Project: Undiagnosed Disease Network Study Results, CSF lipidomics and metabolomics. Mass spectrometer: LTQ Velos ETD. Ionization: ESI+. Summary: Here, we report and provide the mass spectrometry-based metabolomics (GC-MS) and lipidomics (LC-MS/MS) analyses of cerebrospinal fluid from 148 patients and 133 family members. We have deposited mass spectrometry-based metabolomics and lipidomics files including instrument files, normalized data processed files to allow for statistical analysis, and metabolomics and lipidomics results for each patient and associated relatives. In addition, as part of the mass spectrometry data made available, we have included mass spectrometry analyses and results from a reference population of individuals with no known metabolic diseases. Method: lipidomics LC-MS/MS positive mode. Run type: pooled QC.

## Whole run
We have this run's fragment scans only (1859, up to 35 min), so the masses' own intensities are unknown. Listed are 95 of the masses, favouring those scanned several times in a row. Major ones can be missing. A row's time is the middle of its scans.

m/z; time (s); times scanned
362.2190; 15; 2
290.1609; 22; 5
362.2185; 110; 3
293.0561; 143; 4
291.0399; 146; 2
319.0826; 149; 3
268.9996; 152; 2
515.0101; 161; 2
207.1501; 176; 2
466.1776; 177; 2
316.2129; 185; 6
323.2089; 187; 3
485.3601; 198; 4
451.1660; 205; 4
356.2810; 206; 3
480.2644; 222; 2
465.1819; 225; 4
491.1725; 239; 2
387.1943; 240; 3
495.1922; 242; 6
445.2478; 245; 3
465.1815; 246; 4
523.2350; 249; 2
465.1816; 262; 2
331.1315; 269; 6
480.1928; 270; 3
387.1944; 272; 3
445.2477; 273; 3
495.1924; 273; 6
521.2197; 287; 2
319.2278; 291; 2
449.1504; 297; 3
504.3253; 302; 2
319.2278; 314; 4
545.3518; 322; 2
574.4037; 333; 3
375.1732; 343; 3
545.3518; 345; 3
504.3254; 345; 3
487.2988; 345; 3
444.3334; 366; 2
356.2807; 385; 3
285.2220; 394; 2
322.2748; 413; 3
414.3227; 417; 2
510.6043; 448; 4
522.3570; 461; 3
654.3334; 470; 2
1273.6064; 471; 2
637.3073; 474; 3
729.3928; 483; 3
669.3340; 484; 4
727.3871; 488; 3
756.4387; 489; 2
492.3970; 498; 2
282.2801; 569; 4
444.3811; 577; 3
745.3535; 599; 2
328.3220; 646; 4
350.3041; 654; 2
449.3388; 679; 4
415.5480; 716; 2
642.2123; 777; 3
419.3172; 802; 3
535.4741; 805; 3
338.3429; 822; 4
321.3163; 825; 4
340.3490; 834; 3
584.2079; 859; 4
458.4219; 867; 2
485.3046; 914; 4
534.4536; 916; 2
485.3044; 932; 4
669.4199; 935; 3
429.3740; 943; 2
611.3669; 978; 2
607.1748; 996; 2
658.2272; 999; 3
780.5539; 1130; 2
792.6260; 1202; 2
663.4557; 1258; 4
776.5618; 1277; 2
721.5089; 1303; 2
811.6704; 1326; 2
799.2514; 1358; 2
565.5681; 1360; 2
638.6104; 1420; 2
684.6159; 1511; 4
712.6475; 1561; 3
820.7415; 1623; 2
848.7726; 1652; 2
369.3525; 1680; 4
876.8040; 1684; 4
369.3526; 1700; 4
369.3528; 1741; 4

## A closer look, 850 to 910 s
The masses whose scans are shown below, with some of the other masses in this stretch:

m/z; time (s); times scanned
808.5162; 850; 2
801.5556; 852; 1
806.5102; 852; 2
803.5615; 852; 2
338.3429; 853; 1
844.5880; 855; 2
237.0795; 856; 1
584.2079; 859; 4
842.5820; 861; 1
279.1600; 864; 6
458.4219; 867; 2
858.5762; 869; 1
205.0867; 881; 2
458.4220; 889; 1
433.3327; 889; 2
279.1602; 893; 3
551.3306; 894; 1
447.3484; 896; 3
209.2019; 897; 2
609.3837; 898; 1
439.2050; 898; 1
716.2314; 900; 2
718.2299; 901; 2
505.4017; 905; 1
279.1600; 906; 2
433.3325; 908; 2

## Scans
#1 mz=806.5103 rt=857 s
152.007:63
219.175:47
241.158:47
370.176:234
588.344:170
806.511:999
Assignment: Assigned product ions: 370.176 C18H25N3NaO4+, 152.007 C3H3N3NaO3+. Tentatively CC(C)Cc1cc(Cn2c(=O)n(Cc3cc(CC(C)C)c(O)c(C(C)(C)C)c3)c(=O)n(Cc3cc(CC(C)C)c(O)c(C(C)(C)C)c3)c2=O)cc(C(C)(C)C)c1O or a related isomer (C48H69N3O6, [M+Na]+). Estimated probability 0.51.

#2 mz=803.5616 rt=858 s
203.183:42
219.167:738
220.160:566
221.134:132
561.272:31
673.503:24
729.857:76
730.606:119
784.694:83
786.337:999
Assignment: Tentative composition C48H73N4O6+. The selected precursor is its M+2 isotope peak.

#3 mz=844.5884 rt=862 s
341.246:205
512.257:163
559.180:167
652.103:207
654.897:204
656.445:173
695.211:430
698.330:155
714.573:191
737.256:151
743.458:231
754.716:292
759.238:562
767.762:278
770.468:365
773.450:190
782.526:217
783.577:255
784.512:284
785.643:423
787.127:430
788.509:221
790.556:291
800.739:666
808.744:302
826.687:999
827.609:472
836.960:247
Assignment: Precursor loses 3 H2O to 790.556. Tentative composition C49H83NO8P+. Much of the strong signal is not assigned to this ion.

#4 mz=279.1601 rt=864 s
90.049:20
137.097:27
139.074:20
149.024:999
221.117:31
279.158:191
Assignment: Tentatively Dibutyl phthalate, CCCCOC(=O)c1ccccc1C(=O)OCCCC or a related isomer (C16H22O4, [M+H]+). Estimated probability 0.52. Likely class: Benzene and substituted derivatives.

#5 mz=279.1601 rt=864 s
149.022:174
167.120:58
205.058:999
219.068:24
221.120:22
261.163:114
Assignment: The ion is C16H23O4+. This scan alone may not settle the call. Much of the strong signal is not assigned to this ion.

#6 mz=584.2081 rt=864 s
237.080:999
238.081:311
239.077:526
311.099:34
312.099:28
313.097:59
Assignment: Ranked ion formulas (unconfirmed): C29H34N3O8S+, score 0.18.

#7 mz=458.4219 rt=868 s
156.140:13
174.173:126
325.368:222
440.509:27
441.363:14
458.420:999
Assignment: Tentative composition C27H56NO4+. This scan alone may not settle the call.

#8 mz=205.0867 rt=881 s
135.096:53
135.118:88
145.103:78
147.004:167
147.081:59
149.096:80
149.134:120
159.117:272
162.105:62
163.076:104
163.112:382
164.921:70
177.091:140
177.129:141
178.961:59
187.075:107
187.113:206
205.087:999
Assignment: Precursor loses CO to 177.091, C2H2O to 163.076. Tentative composition C12H13O3+. This scan alone may not settle the call.

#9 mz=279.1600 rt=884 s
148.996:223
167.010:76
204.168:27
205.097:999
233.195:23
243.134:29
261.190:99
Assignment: Tentative composition C16H23O4+. Much of the strong signal is not assigned to this ion.

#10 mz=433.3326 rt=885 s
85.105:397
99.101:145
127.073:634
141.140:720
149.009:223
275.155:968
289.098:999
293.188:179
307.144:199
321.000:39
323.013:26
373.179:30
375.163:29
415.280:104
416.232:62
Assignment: Tentative composition C27H45O4+. This scan alone may not settle the call. Much of the strong signal is not assigned to this ion.

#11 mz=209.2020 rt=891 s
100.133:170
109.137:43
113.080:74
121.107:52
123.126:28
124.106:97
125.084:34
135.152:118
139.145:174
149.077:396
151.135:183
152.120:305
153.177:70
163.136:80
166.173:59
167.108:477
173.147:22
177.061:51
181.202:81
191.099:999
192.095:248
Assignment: Reads as siloxane background ion. This scan alone may not settle the call. Estimated probability 0.92.

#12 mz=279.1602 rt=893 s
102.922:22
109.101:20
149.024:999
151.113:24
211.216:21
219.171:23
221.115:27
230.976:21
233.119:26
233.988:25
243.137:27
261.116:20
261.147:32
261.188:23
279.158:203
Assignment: C16H23O4+; most likely C16H22O4 as [M+H]+. No structure assigned. Estimated probability 0.91. Likely class: Benzene and substituted derivatives. This scan alone may not settle the call.

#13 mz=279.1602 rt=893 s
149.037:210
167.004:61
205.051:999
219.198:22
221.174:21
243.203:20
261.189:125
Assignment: Tentative composition C16H23O4+. This scan alone may not settle the call. Much of the strong signal is not assigned to this ion.

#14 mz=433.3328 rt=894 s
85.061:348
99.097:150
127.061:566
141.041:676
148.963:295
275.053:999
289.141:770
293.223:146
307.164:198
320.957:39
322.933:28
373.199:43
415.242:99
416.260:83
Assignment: Tentative composition C27H45O4+. This scan alone may not settle the call. Much of the strong signal is not assigned to this ion.

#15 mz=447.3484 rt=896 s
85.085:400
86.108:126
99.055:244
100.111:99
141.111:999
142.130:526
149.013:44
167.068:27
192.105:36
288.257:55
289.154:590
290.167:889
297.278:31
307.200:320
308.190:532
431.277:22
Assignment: Tentative composition C28H47O4+. This scan alone may not settle the call. Much of the strong signal is not assigned to this ion.

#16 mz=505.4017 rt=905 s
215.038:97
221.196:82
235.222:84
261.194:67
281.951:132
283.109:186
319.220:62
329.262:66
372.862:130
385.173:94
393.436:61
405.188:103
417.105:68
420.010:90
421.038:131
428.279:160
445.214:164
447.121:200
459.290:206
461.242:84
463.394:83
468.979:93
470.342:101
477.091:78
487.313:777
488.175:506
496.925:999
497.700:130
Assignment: Tentative composition C30H53N2O4+. This scan alone may not settle the call. Much of the strong signal is not assigned to this ion.

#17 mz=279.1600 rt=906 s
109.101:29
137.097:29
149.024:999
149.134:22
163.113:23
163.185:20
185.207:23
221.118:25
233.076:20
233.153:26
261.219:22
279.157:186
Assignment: Tentatively Dibutyl phthalate, CCCCOC(=O)c1ccccc1C(=O)OCCCC or a related isomer (C16H22O4, [M+H]+). Estimated probability 0.50.

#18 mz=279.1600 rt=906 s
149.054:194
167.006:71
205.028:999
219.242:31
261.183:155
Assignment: The ion is C16H23O4+. This scan alone may not settle the call. Much of the strong signal is not assigned to this ion.

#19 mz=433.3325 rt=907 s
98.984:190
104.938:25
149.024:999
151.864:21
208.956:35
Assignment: Tentative composition C27H45O4+. Estimated probability 0.58.
Ranked candidates for C27H44O4 [M+H]+: 2-O-decyl 1-O-nonyl benzene-1,2-dicarboxylate, CCCCCCCCCCOC(=O)c1ccccc1C(=O)OCCCCCCCCC, p=16%; none of these, p=84%

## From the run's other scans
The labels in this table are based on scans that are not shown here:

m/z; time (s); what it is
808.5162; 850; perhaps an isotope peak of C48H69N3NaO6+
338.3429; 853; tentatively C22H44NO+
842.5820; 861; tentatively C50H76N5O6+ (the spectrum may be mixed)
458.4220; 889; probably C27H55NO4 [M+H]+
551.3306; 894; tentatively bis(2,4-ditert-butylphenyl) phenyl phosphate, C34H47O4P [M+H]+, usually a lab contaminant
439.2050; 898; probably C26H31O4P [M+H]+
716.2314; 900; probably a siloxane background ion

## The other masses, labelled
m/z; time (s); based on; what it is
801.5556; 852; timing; probably [M+NH4]+ of the molecule that gives 806.5102 (C48H69N3O6), usually a lab contaminant
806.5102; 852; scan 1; tentatively CC(C)Cc1cc(Cn2c(=O)n(Cc3cc(CC(C)C)c(O)c(C(C)(C)C)c3)c(=O)n(Cc3cc(CC(C)C)c(O)c(C(C)(C)C)c3)c2=O)cc(C(C)(C)C)c1O or an isomer, C48H69N3O6 [M+Na]+, usually a lab contaminant
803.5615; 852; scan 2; perhaps an isotope peak of C48H73N4O6+
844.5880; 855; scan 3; tentatively C49H83NO8P+ (the spectrum may be mixed)
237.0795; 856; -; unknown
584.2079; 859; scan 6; unknown
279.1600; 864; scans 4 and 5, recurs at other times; tentatively Dibutyl phthalate or an isomer, C16H22O4 [M+H]+, usually a lab contaminant (perhaps background, or a peak's tail)
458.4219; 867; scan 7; tentatively C27H56NO4+
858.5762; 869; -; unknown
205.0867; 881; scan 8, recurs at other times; tentatively C12H13O3+ (perhaps background, or a peak's tail)
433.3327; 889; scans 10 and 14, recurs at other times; tentatively C27H45O4+ (the spectrum may be mixed) (perhaps background, or a peak's tail)
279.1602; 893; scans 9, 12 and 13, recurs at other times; probably C16H22O4 [M+H]+ (perhaps background, or a peak's tail)
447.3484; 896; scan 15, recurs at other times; tentatively C28H47O4+ (the spectrum may be mixed) (perhaps background, or a peak's tail)
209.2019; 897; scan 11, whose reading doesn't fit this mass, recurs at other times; unknown (perhaps background, or a peak's tail)
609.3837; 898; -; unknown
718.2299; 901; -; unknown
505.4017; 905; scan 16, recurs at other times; tentatively C30H53N2O4+ (the spectrum may be mixed) (perhaps background, or a peak's tail)
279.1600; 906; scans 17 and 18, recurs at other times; tentatively Dibutyl phthalate or an isomer, C16H22O4 [M+H]+, usually a lab contaminant (perhaps background, or a peak's tail)
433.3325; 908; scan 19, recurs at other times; tentatively C27H45O4+ (perhaps background, or a peak's tail)

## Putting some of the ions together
- At 852 s, 2 masses probably come from one molecule, tentatively CC(C)Cc1cc(Cn2c(=O)n(Cc3cc(CC(C)C)c(O)c(C(C)(C)C)c3)c(=O)n(Cc3cc(CC(C)C)c(O)c(C(C)(C)C)c3)c2=O)cc(C(C)(C)C)c1O or an isomer (C48H69N3O6), usually a lab contaminant: 806.5102 [M+Na]+ and 801.5556 [M+NH4]+.